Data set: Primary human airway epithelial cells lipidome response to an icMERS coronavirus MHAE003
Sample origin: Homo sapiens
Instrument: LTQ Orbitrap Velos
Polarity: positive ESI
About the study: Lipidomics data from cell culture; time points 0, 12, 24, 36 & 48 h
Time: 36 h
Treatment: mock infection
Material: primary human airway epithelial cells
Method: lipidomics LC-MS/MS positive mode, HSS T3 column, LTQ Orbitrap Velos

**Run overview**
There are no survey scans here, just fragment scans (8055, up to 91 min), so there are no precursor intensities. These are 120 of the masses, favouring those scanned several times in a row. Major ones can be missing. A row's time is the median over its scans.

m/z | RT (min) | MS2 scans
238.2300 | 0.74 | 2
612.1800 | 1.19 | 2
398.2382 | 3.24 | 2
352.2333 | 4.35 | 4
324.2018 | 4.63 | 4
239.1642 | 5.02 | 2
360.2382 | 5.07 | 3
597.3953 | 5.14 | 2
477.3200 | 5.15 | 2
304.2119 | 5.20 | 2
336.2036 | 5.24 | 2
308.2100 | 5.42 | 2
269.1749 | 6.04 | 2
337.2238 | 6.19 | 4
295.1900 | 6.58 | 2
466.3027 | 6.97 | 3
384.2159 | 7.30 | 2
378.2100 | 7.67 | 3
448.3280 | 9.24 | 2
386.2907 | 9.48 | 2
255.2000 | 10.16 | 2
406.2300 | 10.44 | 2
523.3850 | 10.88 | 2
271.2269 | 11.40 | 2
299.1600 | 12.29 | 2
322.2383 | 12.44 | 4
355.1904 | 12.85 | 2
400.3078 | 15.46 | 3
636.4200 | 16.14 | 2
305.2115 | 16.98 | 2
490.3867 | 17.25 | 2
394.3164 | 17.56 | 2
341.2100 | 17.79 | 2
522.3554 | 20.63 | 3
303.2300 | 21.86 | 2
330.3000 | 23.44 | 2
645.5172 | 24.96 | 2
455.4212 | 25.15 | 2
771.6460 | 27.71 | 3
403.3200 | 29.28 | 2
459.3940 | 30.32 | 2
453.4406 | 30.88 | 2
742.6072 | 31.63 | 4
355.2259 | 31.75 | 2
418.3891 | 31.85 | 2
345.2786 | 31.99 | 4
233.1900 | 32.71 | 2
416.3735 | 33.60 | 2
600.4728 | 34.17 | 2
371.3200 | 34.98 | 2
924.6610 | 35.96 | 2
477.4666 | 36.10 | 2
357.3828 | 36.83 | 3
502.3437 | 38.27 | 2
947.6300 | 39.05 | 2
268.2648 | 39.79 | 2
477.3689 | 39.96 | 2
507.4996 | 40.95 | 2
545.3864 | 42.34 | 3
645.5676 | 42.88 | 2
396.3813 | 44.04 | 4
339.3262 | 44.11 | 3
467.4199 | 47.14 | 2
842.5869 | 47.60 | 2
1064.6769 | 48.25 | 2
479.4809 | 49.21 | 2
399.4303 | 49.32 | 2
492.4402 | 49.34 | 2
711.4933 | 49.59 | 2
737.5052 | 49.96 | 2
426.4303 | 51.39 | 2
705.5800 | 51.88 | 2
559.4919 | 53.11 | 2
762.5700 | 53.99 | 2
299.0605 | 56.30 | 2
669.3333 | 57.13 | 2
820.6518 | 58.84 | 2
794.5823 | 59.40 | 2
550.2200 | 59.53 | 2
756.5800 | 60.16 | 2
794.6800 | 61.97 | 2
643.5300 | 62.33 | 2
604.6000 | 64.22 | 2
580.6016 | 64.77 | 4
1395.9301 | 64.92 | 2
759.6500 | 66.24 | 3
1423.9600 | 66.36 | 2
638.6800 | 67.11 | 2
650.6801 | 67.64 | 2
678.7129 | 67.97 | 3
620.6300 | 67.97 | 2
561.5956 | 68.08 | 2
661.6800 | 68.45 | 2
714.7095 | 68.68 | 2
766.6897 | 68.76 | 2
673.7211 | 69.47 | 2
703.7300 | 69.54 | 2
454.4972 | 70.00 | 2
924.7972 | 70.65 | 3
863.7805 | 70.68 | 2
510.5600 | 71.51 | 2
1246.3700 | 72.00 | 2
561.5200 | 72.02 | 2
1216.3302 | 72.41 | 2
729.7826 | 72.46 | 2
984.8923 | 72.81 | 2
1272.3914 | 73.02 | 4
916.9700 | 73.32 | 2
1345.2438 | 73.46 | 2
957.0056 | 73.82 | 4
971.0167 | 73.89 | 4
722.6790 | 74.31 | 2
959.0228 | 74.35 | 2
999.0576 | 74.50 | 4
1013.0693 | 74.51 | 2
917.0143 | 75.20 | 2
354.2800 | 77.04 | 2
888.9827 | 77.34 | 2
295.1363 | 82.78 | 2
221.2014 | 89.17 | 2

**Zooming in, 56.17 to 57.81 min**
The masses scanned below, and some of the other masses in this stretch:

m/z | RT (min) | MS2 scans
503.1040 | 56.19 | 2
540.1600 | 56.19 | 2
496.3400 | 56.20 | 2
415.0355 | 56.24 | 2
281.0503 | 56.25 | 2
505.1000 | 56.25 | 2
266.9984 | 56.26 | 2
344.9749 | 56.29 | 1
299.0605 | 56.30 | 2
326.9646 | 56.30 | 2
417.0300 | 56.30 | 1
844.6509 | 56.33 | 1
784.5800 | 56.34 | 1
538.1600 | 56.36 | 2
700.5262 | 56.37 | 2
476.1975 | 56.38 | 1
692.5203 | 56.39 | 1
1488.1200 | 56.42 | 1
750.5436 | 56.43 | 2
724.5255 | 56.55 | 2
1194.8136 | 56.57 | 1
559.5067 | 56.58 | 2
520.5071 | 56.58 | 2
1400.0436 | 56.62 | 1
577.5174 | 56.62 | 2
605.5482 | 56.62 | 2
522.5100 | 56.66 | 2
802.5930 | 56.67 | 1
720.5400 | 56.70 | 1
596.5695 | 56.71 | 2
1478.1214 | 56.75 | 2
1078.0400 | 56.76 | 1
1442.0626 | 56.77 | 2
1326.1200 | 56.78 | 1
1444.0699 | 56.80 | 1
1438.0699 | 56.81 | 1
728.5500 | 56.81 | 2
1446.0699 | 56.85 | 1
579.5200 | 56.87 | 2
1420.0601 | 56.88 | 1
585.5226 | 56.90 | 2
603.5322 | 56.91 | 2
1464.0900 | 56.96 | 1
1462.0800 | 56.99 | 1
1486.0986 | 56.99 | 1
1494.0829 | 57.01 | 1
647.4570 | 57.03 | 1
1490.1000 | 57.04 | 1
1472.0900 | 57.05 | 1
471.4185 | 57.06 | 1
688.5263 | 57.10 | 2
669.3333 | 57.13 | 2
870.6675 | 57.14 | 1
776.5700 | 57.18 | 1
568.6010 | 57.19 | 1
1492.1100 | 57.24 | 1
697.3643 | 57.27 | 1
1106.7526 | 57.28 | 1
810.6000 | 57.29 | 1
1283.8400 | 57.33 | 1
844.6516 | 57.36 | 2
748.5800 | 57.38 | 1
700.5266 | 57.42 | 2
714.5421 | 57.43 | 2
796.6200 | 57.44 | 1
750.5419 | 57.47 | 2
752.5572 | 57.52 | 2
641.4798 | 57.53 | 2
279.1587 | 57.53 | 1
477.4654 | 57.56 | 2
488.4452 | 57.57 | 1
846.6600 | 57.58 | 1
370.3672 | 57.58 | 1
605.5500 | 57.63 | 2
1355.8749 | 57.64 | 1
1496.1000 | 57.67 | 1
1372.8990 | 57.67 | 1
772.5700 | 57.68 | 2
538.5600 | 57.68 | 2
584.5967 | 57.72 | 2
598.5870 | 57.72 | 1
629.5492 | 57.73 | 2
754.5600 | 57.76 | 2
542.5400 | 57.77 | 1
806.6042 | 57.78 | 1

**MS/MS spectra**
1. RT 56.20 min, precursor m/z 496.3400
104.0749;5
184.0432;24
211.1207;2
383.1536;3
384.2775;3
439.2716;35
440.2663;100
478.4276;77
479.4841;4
Ion formula C24H51NO7P+; adduct and structure open. This scan alone may not settle the call. Much of the strong signal is not assigned to this ion.

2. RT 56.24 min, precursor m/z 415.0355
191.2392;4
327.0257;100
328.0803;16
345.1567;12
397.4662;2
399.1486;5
Reads as inorganic or metal-containing ion. This scan alone may not settle the call.

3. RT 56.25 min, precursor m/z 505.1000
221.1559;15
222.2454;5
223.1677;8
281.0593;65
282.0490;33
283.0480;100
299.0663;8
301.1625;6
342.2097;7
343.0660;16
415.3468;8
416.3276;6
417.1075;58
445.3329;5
Reads as siloxane background ion. This scan alone may not settle the call.

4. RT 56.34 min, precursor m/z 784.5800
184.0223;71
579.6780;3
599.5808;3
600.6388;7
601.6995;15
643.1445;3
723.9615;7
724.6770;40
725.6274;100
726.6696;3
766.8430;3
Best ion formula, uncertain: C44H83NO8P+. This scan alone may not settle the call. Much of the strong signal is not assigned to this ion.

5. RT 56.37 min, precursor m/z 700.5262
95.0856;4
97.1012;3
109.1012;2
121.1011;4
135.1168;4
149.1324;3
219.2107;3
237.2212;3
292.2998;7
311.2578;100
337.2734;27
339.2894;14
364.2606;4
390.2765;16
C39H75NO7P+; most likely C39H74NO7P as [M+H]+. No structure assigned.
Assigned peaks: m/z 95.0856 C7H11+; m/z 121.1011 C9H13+; m/z 292.2998 C20H38N+; m/z 311.2578 C19H35O3+; m/z 337.2734 C21H37O3+; m/z 339.2894 C21H39O3+; m/z 390.2765 C20H41NO4P+

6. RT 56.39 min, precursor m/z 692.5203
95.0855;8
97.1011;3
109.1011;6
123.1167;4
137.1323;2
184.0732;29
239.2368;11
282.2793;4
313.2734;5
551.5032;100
Ion formula C37H75NO8P+; adduct and structure open. Class: Glycerophospholipids.
Assigned peaks: m/z 95.0855 C7H11+; m/z 109.1011 C8H13+; m/z 123.1167 C9H15+; m/z 184.0732 C5H15NO4P+; m/z 239.2368 C16H31O+; m/z 282.2793 C18H36NO+; m/z 313.2734 C19H37O3+; m/z 551.5032 C35H67O4+ (loss of C2H8NO4P)

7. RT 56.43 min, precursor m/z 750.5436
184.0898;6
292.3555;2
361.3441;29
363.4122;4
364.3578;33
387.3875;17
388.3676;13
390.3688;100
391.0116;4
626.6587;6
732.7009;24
Ion formula C43H77NO7P+; adduct and structure open. This scan alone may not settle the call. Much of the strong signal is not assigned to this ion.

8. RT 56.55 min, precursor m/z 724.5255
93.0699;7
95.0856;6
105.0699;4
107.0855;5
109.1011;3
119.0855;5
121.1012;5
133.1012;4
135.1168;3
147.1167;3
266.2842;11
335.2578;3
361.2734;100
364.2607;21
Ion formula C41H75NO7P+; adduct and structure open. Class: Glycerophospholipids.
Assigned peaks: m/z 93.0699 C7H9+; m/z 95.0856 C7H11+; m/z 107.0855 C8H11+; m/z 119.0855 C9H11+; m/z 121.1012 C9H13+; m/z 266.2842 C18H36N+; m/z 361.2734 C23H37O3+; m/z 364.2607 C18H39NO4P+

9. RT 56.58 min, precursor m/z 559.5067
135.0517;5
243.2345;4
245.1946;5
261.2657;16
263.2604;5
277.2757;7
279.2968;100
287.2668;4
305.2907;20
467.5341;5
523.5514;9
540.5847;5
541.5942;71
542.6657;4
Best ion formula, uncertain: C37H67O3+. This ion alone may not settle the call. Much of the strong signal is not assigned to this ion.

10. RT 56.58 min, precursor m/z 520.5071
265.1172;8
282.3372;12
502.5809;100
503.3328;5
Best ion formula, uncertain: C34H66NO2+. Much of the strong signal is not assigned to this ion.

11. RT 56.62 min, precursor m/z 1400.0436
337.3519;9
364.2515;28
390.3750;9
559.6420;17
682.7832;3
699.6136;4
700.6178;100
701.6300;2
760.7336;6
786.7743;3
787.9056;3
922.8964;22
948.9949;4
Best ion formula, uncertain: C78H149N2O14P2+. This ion alone may not settle the call. Much of the strong signal is not assigned to this ion.

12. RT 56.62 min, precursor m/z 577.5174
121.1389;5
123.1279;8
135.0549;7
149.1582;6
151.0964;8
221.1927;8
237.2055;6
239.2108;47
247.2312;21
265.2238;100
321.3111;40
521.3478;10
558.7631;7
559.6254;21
Ion formula C37H69O4+; adduct and structure open. This scan alone may not settle the call. Much of the strong signal is not assigned to this ion.

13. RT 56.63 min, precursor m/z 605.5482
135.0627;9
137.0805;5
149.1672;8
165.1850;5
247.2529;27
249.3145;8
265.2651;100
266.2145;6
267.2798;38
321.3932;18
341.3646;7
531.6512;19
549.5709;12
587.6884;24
Best ion formula, uncertain: C39H73O4+. This scan alone may not settle the call.

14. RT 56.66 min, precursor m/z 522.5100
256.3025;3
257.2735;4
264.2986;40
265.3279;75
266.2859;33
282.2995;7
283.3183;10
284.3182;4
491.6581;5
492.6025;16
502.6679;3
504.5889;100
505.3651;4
Reads as inorganic or metal-containing ion. This scan alone may not settle the call.

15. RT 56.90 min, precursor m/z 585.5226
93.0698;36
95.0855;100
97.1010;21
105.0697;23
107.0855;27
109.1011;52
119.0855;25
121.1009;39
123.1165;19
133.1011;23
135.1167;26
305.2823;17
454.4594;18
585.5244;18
Best ion formula, uncertain: C39H69O3+. This ion alone may not settle the call.
Assigned peaks: m/z 93.0698 C7H9+; m/z 95.0855 C7H11+; m/z 97.1010 C7H13+; m/z 105.0697 C8H9+; m/z 107.0855 C8H11+; m/z 109.1011 C8H13+; m/z 119.0855 C9H11+; m/z 121.1009 C9H13+; m/z 123.1165 C9H15+; m/z 133.1011 C10H13+; m/z 135.1167 C10H15+; m/z 305.2823 C21H37O+; m/z 585.5244 C39H69O3+ (precursor)

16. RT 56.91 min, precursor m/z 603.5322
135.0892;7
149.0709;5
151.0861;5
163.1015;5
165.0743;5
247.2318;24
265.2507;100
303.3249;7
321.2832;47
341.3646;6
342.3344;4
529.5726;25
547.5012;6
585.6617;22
Ion formula C39H71O4+; adduct and structure open.

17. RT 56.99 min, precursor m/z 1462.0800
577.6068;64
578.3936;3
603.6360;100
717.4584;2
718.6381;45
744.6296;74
Best ion formula, uncertain: C78H156N2NaO16P2+. This ion alone may not settle the call. Much of the strong signal is not assigned to this ion.

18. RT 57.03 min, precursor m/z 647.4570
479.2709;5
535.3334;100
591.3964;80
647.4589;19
Likely Irgafos 168, CC(C)(C)c1ccc(OP(Oc2ccc(C(C)(C)C)cc2C(C)(C)C)Oc2ccc(C(C)(C)C)cc2C(C)(C)C)c(C(C)(C)C)c1 (C42H63O3P, [M+H]+).
Assigned peaks: m/z 479.2709 C30H40O3P+ (loss of C12H24); m/z 535.3334 C34H48O3P+ (loss of C8H16); m/z 591.3964 C38H56O3P+ (loss of C4H8); m/z 647.4589 C42H64O3P+ (precursor)
Structure candidates for C42H63O3P [M+H]+, most likely first: Irgafos 168, CC(C)(C)c1ccc(OP(Oc2ccc(C(C)(C)C)cc2C(C)(C)C)Oc2ccc(C(C)(C)C)cc2C(C)(C)C)c(C(C)(C)C)c1 0.83; other 0.17

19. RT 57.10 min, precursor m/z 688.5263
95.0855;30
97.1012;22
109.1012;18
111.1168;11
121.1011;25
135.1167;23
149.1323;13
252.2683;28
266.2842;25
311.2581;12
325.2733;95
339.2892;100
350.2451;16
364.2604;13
C38H75NO7P+; most likely C38H74NO7P as [M+H]+. No structure assigned.
Assigned peaks: m/z 95.0855 C7H11+; m/z 97.1012 C7H13+; m/z 109.1012 C8H13+; m/z 111.1168 C8H15+; m/z 121.1011 C9H13+; m/z 135.1167 C10H15+; m/z 149.1323 C11H17+; m/z 252.2683 C17H34N+; m/z 266.2842 C18H36N+; m/z 311.2581 C19H35O3+; m/z 325.2733 C20H37O3+; m/z 339.2892 C21H39O3+; m/z 350.2451 C17H37NO4P+; m/z 364.2604 C18H39NO4P+

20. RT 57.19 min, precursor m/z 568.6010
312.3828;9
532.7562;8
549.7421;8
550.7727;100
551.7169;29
Ion formula C37H78NO2+; adduct and structure open. This scan alone may not settle the call.

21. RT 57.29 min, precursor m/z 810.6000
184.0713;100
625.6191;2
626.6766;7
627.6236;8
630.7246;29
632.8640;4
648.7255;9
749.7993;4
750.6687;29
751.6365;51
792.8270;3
Best ion formula, uncertain: C46H85NO8P+. This scan alone may not settle the call.

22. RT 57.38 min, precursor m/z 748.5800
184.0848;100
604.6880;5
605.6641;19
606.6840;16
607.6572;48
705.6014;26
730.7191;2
Best ion formula, uncertain: C41H83NO8P+. This scan alone may not settle the call. Much of the strong signal is not assigned to this ion.

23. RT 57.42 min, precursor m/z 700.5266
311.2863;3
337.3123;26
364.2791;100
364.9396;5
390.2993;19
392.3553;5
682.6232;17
Best ion formula, uncertain: C39H75NO7P+. This scan alone may not settle the call.

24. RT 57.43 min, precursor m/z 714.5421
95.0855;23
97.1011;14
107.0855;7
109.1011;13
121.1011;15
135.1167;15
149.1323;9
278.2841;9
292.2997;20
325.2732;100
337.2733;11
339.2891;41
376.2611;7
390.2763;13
C40H77NO7P+; most likely C40H76NO7P as [M+H]+. No structure assigned.
Assigned peaks: m/z 95.0855 C7H11+; m/z 97.1011 C7H13+; m/z 107.0855 C8H11+; m/z 109.1011 C8H13+; m/z 121.1011 C9H13+; m/z 135.1167 C10H15+; m/z 149.1323 C11H17+; m/z 278.2841 C19H36N+; m/z 292.2997 C20H38N+; m/z 325.2732 C20H37O3+; m/z 337.2733 C21H37O3+; m/z 339.2891 C21H39O3+

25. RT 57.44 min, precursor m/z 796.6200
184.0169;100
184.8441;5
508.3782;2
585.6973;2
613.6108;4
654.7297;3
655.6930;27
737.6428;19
Tentatively the lipid PC 38:2 (C46H88NO8P, [M+H-H2O]+).
Assigned peaks: m/z 184.0169 C7H7NO3P+

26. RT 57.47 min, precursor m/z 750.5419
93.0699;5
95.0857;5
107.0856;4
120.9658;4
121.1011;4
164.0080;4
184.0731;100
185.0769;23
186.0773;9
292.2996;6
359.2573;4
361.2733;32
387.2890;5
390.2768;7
Ion formula C43H77NO7P+; adduct and structure open.
Assigned peaks: m/z 93.0699 C7H9+; m/z 95.0857 C7H11+; m/z 121.1011 C9H13+; m/z 184.0731 C5H15NO4P+; m/z 292.2996 C20H38N+; m/z 361.2733 C23H37O3+; m/z 387.2890 C25H39O3+

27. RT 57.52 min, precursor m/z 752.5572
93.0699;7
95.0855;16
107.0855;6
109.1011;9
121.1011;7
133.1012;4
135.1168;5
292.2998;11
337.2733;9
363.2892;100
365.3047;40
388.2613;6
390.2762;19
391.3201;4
Ion formula C43H79NO7P+; adduct and structure open.
Assigned peaks: m/z 93.0699 C7H9+; m/z 95.0855 C7H11+; m/z 107.0855 C8H11+; m/z 109.1011 C8H13+; m/z 121.1011 C9H13+; m/z 135.1168 C10H15+; m/z 292.2998 C20H38N+; m/z 337.2733 C21H37O3+; m/z 363.2892 C23H39O3+; m/z 365.3047 C23H41O3+; m/z 391.3201 C25H43O3+

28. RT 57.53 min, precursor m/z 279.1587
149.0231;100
C16H23O4+; most likely C16H22O4 as [M+H]+. No structure assigned.
Assigned peaks: m/z 149.0231 C8H5O3+ (loss of C8H18O)

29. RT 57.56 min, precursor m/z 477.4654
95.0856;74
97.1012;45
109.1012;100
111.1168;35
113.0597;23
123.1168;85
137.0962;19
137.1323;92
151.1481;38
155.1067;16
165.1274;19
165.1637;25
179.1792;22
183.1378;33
Ion formula C32H61O2+; adduct and structure open.
Assigned peaks: m/z 95.0856 C7H11+; m/z 97.1012 C7H13+; m/z 109.1012 C8H13+; m/z 111.1168 C8H15+; m/z 113.0597 C6H9O2+; m/z 123.1168 C9H15+; m/z 137.0962 C9H13O+; m/z 137.1323 C10H17+; m/z 151.1481 C11H19+; m/z 155.1067 C9H15O2+; m/z 165.1274 C11H17O+; m/z 165.1637 C12H21+; m/z 179.1792 C13H23+; m/z 183.1378 C11H19O2+

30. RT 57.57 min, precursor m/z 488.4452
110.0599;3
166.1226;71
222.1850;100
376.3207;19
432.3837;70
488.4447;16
C32H58NO2+; most likely C32H57NO2 as [M+H]+. No structure assigned.
Assigned peaks: m/z 166.1226 C10H16NO+; m/z 222.1850 C14H24NO+; m/z 376.3207 C24H42NO2+ (loss of C8H16); m/z 432.3837 C28H50NO2+ (loss of C4H8); m/z 488.4447 C32H58NO2+ (precursor)
Structure candidates for C32H57NO2 [M+H]+, most likely first: CCCCCCCCCCCCCCCCCC(=O)Nc1cc(C(C)(C)C)cc(C(C)(C)C)c1O (in silico) 0.15; N-(3,5-ditert-butyl-4-hydroxyphenyl)octadecanamide, CCCCCCCCCCCCCCCCCC(=O)Nc1cc(C(C)(C)C)c(O)c(C(C)(C)C)c1 0.09; other 0.76

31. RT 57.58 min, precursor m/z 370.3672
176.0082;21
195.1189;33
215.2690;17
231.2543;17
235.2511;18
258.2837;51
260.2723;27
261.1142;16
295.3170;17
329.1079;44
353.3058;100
Best ion formula, uncertain: C23H48NO2+.

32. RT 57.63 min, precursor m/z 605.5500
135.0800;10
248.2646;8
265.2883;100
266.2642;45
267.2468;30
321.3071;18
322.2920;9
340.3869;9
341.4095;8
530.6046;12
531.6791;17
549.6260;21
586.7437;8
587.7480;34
Ion formula C39H73O4+; adduct and structure open. This scan alone may not settle the call.

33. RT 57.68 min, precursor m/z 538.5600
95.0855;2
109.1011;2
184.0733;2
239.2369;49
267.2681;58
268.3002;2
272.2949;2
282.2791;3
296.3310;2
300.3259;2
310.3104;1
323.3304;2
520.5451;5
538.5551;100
Ion formula C35H72NO2+; adduct and structure open.
Assigned peaks: m/z 239.2369 C16H31O+; m/z 267.2681 C18H35O+; m/z 282.2791 C18H36NO+; m/z 296.3310 C20H42N+; m/z 323.3304 C22H43O+; m/z 520.5451 C35H70NO+ (loss of H2O); m/z 538.5551 C35H72NO2+ (precursor)

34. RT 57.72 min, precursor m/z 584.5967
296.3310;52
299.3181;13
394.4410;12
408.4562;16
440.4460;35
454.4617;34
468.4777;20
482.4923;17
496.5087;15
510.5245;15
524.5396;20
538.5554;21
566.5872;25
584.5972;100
Best ion formula, uncertain: C37H78NO3+.
Assigned peaks: m/z 296.3310 C20H42N+; m/z 394.4410 C27H56N+ (loss of C10H22O3); m/z 408.4562 C28H58N+ (loss of C9H20O3); m/z 440.4460 C28H58NO2+ (loss of C9H20O); m/z 454.4617 C29H60NO2+ (loss of C8H18O); m/z 468.4777 C30H62NO2+ (loss of C7H16O); m/z 482.4923 C31H64NO2+ (loss of C6H14O); m/z 496.5087 C32H66NO2+ (loss of C5H12O); m/z 510.5245 C33H68NO2+ (loss of C4H10O); m/z 524.5396 C34H70NO2+ (loss of C3H8O); m/z 538.5554 C35H72NO2+ (loss of C2H6O); m/z 566.5872 C37H76NO2+ (loss of H2O); m/z 584.5972 C37H78NO3+ (precursor)

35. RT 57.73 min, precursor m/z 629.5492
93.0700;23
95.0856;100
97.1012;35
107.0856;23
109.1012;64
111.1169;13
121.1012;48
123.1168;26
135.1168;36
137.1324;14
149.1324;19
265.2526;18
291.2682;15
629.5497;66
Best ion formula, uncertain: C41H73O4+.
Assigned peaks: m/z 93.0700 C7H9+; m/z 95.0856 C7H11+; m/z 97.1012 C7H13+; m/z 107.0856 C8H11+; m/z 109.1012 C8H13+; m/z 111.1169 C8H15+; m/z 121.1012 C9H13+; m/z 123.1168 C9H15+; m/z 135.1168 C10H15+; m/z 137.1324 C10H17+; m/z 149.1324 C11H17+; m/z 265.2526 C18H33O+; m/z 291.2682 C20H35O+; m/z 629.5497 C41H73O4+ (precursor)

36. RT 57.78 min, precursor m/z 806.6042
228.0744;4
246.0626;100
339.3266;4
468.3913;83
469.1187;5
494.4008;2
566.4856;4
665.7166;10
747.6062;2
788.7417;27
Best ion formula, uncertain: C47H85NO7P+. This scan alone may not settle the call.

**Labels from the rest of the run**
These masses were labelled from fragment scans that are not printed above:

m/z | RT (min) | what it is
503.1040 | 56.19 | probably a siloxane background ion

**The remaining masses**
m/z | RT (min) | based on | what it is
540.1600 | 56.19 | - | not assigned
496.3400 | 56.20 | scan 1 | probably C24H51NO7P+ (the spectrum may be mixed)
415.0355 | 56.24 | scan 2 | probably an inorganic or metal-containing ion
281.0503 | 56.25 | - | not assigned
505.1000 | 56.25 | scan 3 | probably a siloxane background ion
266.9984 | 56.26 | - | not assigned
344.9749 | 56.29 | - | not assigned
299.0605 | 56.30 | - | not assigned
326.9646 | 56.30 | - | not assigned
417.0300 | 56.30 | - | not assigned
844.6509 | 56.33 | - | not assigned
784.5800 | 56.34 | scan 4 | tentatively C44H83NO8P+ (the spectrum may be mixed)
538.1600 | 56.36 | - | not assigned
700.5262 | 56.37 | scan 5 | probably C39H74NO7P [M+H]+
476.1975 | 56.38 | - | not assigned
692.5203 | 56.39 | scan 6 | C37H75NO8P+
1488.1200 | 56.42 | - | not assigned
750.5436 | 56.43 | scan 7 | probably C43H77NO7P+ (the spectrum may be mixed)
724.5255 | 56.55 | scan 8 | C41H75NO7P+
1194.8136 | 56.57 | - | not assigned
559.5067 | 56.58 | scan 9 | tentatively C37H67O3+ (the spectrum may be mixed)
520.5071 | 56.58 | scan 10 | tentatively C34H66NO2+ (the spectrum may be mixed)
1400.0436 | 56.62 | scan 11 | tentatively C78H149N2O14P2+ (the spectrum may be mixed)
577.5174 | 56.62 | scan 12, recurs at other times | probably C37H69O4+ (the spectrum may be mixed) (perhaps background, or a peak's tail)
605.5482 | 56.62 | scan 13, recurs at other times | tentatively C39H73O4+ (perhaps background, or a peak's tail)
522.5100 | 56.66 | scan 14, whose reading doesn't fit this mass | not assigned
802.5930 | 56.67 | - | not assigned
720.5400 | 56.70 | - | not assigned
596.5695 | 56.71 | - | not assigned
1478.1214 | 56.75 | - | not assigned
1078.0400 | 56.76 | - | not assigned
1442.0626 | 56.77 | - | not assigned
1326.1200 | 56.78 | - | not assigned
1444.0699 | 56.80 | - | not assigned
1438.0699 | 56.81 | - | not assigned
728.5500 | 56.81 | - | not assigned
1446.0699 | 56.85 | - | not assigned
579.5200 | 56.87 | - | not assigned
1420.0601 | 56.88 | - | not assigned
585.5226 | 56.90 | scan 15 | tentatively C39H69O3+
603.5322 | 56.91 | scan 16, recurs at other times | probably C39H71O4+ (perhaps background, or a peak's tail)
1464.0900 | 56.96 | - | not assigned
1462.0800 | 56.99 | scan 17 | tentatively C78H156N2NaO16P2+ (the spectrum may be mixed)
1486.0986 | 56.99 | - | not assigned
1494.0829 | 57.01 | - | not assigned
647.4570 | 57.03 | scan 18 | likely Irgafos 168, C42H63O3P [M+H]+, usually a lab contaminant
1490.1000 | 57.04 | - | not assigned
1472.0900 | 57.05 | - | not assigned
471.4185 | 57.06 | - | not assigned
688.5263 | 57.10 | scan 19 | probably C38H74NO7P [M+H]+
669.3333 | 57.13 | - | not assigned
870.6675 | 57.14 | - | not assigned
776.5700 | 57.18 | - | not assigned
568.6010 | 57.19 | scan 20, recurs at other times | probably C37H78NO2+ (perhaps background, or a peak's tail)
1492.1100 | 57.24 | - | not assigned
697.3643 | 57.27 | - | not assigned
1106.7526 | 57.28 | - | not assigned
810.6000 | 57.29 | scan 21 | tentatively C46H85NO8P+
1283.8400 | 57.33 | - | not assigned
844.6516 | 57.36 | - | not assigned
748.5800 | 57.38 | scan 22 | tentatively C41H83NO8P+ (the spectrum may be mixed)
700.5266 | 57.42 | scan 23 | tentatively C39H75NO7P+
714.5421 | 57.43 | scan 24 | probably C40H76NO7P [M+H]+
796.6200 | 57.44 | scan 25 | tentatively PC 38:2, C46H88NO8P [M+H-H2O]+
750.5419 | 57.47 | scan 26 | C43H77NO7P+
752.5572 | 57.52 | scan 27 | C43H79NO7P+
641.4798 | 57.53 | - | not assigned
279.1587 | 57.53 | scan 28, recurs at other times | probably C16H22O4 [M+H]+ (perhaps background, or a peak's tail)
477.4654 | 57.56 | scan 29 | C32H61O2+
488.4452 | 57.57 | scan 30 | probably C32H57NO2 [M+H]+
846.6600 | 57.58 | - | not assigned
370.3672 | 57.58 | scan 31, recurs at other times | tentatively C23H48NO2+ (perhaps background, or a peak's tail)
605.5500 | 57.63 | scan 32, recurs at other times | probably C39H73O4+ (perhaps background, or a peak's tail)
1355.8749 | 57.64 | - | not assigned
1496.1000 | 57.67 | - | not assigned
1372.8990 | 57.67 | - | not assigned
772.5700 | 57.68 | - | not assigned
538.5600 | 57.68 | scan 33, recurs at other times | C35H72NO2+ (perhaps background, or a peak's tail)
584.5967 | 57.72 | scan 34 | tentatively C37H78NO3+
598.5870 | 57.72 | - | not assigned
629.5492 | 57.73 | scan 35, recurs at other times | tentatively C41H73O4+ (perhaps background, or a peak's tail)
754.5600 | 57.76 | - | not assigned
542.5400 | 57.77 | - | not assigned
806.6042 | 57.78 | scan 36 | tentatively C47H85NO7P+